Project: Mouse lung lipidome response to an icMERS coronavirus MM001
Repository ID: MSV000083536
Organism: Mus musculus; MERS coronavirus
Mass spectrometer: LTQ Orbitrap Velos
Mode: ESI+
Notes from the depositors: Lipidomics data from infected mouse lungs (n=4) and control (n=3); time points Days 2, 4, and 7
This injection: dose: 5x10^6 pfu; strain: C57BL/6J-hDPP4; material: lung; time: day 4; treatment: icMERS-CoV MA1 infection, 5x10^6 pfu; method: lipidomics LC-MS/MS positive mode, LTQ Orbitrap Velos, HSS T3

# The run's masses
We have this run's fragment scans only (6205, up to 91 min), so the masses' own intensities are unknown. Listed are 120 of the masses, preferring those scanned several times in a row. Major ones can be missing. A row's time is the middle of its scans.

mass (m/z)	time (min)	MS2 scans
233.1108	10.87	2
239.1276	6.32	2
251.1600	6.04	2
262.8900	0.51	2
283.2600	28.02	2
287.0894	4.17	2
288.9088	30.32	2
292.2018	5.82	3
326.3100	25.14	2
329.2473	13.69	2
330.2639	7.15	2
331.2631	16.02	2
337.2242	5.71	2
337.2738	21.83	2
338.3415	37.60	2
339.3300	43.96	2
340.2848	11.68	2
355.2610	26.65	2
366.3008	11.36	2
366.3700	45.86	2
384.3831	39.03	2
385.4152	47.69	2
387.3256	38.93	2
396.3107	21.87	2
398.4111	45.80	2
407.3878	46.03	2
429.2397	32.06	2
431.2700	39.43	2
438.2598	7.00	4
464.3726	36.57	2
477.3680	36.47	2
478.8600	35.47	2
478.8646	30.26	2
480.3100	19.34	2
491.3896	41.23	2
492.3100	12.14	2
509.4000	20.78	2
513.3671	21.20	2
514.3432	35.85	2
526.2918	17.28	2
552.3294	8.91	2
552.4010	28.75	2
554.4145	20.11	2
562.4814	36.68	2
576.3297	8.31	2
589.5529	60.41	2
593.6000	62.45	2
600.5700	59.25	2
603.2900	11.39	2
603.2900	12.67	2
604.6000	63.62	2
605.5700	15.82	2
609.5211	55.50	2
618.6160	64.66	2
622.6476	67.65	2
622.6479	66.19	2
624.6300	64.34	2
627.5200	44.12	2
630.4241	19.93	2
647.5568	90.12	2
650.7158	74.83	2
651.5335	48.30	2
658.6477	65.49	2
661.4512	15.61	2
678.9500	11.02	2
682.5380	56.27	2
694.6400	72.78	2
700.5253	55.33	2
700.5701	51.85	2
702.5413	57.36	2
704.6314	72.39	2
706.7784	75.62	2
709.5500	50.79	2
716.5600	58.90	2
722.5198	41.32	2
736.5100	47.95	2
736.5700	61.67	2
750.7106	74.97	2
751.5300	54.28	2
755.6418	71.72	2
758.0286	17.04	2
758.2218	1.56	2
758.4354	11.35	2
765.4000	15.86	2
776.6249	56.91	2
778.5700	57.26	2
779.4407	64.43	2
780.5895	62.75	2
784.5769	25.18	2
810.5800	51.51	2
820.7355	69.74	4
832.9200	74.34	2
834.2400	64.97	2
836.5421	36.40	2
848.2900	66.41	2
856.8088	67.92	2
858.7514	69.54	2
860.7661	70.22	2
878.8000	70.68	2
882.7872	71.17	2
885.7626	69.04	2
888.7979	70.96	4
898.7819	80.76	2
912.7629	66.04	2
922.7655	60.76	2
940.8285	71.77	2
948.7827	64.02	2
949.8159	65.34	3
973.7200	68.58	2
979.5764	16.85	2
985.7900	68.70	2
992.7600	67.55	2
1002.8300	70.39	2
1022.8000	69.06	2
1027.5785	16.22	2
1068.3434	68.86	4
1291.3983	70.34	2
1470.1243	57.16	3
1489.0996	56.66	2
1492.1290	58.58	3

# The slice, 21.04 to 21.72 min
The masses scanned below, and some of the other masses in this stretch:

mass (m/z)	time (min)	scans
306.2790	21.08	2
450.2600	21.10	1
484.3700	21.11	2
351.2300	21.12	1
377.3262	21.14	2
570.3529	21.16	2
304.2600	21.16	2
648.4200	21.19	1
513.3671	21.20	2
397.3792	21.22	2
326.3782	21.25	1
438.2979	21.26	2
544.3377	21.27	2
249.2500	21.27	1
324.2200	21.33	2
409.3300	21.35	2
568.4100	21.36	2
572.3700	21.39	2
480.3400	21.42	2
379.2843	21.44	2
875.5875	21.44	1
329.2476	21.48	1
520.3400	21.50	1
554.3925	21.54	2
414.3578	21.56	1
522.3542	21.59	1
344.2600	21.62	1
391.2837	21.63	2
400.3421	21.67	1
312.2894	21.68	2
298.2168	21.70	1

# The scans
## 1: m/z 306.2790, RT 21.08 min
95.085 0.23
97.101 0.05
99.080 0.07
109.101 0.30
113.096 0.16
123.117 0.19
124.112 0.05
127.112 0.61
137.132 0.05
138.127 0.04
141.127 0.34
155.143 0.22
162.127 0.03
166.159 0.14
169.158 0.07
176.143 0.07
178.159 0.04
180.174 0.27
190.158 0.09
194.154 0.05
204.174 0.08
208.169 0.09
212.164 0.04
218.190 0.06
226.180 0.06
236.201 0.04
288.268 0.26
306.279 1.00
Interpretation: Composition C20H36NO+; not identified further. (p = 0.98).
Peak assignments:
  95.085 = C7H11+
  97.101 = C7H13+
  99.080 = C6H11O+
  109.101 = C8H13+
  113.096 = C7H13O+
  123.117 = C9H15+
  124.112 = C8H14N+
  127.112 = C8H15O+
  137.132 = C10H17+
  138.127 = C9H16N+
  141.127 = C9H17O+
  155.143 = C10H19O+
  162.127 = C11H16N+
  166.159 = C11H20N+
  169.158 = C11H21O+
  176.143 = C12H18N+
  178.159 = C12H20N+
  180.174 = C12H22N+
  190.158 = C13H20N+
  194.154 = C12H20NO+
  204.174 = C14H22N+
  208.169 = C13H22NO+
  218.190 = C15H24N+
  236.201 = C15H26NO+
  288.268 = C20H34N+
  306.279 = C20H36NO+ (precursor)

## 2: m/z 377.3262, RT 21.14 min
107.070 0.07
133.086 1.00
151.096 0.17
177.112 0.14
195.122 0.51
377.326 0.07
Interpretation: C21H45O5+; most likely C21H44O5 as [M+H]+. No structure assigned. (p = 0.99). Class: Organooxygen compounds.
Peak assignments:
  107.070 = C4H11O3+
  151.096 = C6H15O4+
  195.122 = C8H19O5+
  377.326 = C21H45O5+ (precursor)

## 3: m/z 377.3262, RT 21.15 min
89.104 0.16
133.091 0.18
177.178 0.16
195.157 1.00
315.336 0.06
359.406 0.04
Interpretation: Composition C21H45O5+; not identified further. This scan alone may not settle the call. Much of the strong signal is not assigned to this ion.

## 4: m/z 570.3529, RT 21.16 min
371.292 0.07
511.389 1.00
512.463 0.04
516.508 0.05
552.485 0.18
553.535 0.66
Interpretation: Composition C28H54NNaO7P+; not identified further. This scan alone may not settle the call.

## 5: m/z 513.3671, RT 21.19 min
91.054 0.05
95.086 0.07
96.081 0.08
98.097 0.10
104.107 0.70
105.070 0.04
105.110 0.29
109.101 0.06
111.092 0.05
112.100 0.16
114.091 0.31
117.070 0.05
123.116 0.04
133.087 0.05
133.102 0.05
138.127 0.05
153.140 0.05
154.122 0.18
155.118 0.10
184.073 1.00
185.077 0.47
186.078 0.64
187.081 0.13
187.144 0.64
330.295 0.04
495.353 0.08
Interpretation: Low-mass fragments fit 138.127 C9H16N+, 109.101 C8H13+, 104.107 C5H14NO+, 98.097 C6H12N+, 96.081 C6H10N+, 95.086 C7H11+, 91.054 C7H7+. Commonly read as 104.107 (choline), though other structures fit.

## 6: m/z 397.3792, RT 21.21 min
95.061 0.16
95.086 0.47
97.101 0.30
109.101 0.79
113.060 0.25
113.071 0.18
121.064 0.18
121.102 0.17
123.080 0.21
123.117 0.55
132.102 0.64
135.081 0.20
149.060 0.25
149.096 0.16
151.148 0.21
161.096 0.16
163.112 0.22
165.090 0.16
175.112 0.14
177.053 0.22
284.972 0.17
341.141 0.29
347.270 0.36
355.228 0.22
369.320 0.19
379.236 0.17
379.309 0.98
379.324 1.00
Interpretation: Low-mass fragments fit 151.148 C11H19+, 123.117 C9H15+, 121.102 C9H13+, 113.071 C5H9N2O+, 109.101 C8H13+, 97.101 C7H13+, 95.086 C7H11+, 95.061 C5H7N2+.

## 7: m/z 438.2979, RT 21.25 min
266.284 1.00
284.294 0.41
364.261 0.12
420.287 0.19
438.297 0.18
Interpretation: Lipid LPE O-16:1 (C21H44NO6P, [M+H]+), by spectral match.
Peak assignments:
  266.284 = C18H36N+
  284.294 = C18H38NO+
  364.261 = C18H39NO4P+
  420.287 = C21H43NO5P+
  438.297 = C21H45NO6P+ (precursor)

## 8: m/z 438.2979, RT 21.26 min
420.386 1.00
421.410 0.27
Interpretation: Composition C21H45NO6P+; not identified further. This scan alone may not settle the call. Much of the strong signal is not assigned to this ion.

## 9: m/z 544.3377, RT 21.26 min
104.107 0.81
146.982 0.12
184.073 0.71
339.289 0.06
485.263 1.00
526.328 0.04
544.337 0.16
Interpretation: Ranked ion formulas (unconfirmed): C26H52NNaO7P+, score 0.54. The first would be C26H52NO7P as [M+Na]+. Assuming C26H52NNaO7P+: peaks explained: 526.328 C26H50NNaO6P+, 485.263 C23H43NaO7P+, 146.982 C2H5NaO4P+, 104.107 C5H14NO+. Mass differences fit C3H9N to 485.263.

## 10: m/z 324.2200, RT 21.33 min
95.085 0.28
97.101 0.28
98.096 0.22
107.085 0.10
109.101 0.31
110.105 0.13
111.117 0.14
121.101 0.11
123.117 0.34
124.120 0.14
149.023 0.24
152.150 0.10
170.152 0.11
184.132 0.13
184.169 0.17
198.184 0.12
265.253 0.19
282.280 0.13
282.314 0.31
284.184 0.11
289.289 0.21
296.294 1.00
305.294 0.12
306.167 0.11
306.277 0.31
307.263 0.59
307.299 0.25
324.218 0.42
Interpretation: Low-mass fragments fit 123.117 C9H15+, 121.101 C9H13+, 111.117 C8H15+, 109.101 C8H13+, 107.085 C8H11+, 98.096 C6H12N+, 97.101 C7H13+, 95.085 C7H11+.

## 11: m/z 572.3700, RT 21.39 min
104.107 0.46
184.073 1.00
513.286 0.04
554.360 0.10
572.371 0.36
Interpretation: [M+H]+ of LPC 22:4, C30H54NO7P (rule-based lipid annotation).
Peak assignments:
  104.107 = C5H14NO+
  184.073 = C5H15NO4P+
  554.360 = C30H53NO6P+
  572.371 = C30H55NO7P+ (precursor)

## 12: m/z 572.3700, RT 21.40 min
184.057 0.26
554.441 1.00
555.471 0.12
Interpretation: Composition C30H55NO7P+; not identified further. This scan alone may not settle the call. Much of the strong signal is not assigned to this ion.

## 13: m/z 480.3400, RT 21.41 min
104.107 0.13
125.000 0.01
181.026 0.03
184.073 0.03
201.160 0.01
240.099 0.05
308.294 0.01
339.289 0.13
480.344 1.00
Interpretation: Ranked ion formulas (unconfirmed): C24H51NO6P+, score 0.13. Low-mass fragments fit 104.107 C5H14NO+. Commonly read as 104.107 (choline), though other structures fit.

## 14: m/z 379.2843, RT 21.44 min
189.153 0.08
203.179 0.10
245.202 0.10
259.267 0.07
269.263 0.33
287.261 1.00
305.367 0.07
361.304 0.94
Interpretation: Best ion formula, uncertain: C23H39O4+. Much of the strong signal is not assigned to this ion.

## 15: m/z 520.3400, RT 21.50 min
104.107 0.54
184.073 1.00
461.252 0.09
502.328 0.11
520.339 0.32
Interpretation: LPC 18:2, C26H50NO7P, [M+H]+; lysophosphatidylcholine by its class-specific fragments. Double-bond position and branching are not determined.
Peak assignments:
  104.107 = C5H14NO+
  184.073 = C5H15NO4P+
  502.328 = C26H49NO6P+
  520.339 = C26H51NO7P+ (precursor)

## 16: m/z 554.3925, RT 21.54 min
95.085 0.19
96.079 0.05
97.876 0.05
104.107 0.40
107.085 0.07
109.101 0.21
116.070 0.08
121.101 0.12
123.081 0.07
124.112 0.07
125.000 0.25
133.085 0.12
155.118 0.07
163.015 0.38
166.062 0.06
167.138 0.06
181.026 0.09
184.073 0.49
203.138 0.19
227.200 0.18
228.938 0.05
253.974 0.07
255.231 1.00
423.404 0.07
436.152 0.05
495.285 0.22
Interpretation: Low-mass fragments fit 155.118 C8H15N2O+, 124.112 C8H14N+, 123.081 C8H11O+, 121.101 C9H13+, 116.070 C5H10NO2+, 109.101 C8H13+, 107.085 C8H11+, 104.107 C5H14NO+, 95.085 C7H11+. Commonly read as 104.107 (choline), though other structures fit.

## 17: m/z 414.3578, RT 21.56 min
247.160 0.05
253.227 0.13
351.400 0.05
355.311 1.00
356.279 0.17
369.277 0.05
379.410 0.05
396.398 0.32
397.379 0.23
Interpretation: Best ion formula, uncertain: C24H48NO4+.

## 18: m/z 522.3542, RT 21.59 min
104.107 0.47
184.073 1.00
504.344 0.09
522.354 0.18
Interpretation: Fragments are those of a lysophosphatidylcholine. Mass fits LPC 18:1, C26H52NO7P, as [M+H]+. The chain is known only by its carbons and double bonds.
Peak assignments:
  104.107 = C5H14NO+
  184.073 = C5H15NO4P+
  504.344 = C26H51NO6P+
  522.354 = C26H53NO7P+ (precursor)

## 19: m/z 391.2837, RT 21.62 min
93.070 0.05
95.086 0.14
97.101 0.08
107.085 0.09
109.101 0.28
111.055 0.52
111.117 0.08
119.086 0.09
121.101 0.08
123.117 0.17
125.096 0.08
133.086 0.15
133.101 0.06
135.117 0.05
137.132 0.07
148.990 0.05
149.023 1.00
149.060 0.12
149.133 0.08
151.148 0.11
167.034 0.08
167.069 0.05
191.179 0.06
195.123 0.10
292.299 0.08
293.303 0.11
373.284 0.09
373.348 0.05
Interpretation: Best ion formula, uncertain: C24H39O4+. (p = 0.84).
Peak assignments:
  93.070 = C7H9+
  95.086 = C7H11+
  97.101 = C7H13+
  107.085 = C8H11+
  109.101 = C8H13+
  111.117 = C8H15+
  119.086 = C9H11+
  121.101 = C9H13+
  123.117 = C9H15+
  125.096 = C8H13O+
  133.101 = C10H13+
  135.117 = C10H15+
  137.132 = C10H17+
  149.023 = C8H5O3+
  149.060 = C9H9O2+
  149.133 = C11H17+
  151.148 = C11H19+
  167.034 = C8H7O4+
  167.069 = C9H11O3+
  191.179 = C14H23+

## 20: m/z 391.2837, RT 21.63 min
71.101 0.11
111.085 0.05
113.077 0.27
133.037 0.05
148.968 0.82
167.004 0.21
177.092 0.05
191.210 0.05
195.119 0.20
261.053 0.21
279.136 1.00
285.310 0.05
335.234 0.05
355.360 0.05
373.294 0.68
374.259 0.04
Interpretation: Best ion formula, uncertain: C24H39O4+. This scan alone may not settle the call. Much of the strong signal is not assigned to this ion.

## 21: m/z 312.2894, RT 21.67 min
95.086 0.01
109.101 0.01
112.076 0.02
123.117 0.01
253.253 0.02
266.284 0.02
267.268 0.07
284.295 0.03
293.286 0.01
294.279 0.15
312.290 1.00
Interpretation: C19H38NO2+; most likely C19H37NO2 as [M+H]+. No structure assigned. (p = 0.82).
Peak assignments:
  95.086 = C7H11+
  109.101 = C8H13+
  112.076 = C6H10NO+
  123.117 = C9H15+
  253.253 = C17H33O+
  266.284 = C18H36N+
  267.268 = C18H35O+
  284.295 = C18H38NO+
  294.279 = C19H36NO+
  312.290 = C19H38NO2+ (precursor)

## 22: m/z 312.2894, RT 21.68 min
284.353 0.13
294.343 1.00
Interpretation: Composition C19H38NO2+; not identified further. Much of the strong signal is not assigned to this ion.

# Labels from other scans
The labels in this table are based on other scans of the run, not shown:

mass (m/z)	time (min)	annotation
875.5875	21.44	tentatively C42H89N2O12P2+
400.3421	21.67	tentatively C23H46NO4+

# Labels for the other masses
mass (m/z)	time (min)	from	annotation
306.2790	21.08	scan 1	C20H36NO+
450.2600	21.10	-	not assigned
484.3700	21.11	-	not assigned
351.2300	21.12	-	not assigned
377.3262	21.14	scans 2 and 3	probably C21H44O5 [M+H]+
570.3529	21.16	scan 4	probably C28H54NNaO7P+
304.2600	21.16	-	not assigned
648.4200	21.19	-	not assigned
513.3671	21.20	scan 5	not assigned
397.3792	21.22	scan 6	not assigned
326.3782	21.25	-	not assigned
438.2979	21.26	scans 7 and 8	putatively LPE O-16:1, C21H44NO6P [M+H]+
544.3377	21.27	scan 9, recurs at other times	not assigned (perhaps background, or a peak's tail)
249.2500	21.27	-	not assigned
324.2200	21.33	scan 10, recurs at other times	not assigned (perhaps background, or a peak's tail)
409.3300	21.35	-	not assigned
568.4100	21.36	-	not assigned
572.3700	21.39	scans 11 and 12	LPC 22:4, C30H54NO7P [M+H]+
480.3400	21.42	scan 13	not assigned
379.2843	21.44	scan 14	tentatively C23H39O4+ (the spectrum may be mixed)
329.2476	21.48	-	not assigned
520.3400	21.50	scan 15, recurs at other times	LPC 18:2, C26H50NO7P [M+H]+ (perhaps background, or a peak's tail)
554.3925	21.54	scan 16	not assigned
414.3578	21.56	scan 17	tentatively C24H48NO4+
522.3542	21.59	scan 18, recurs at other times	LPC 18:1, C26H52NO7P [M+H]+ (perhaps background, or a peak's tail)
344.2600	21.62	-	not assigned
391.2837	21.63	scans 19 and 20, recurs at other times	tentatively C24H39O4+ (perhaps background, or a peak's tail)
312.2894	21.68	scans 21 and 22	probably C19H37NO2 [M+H]+
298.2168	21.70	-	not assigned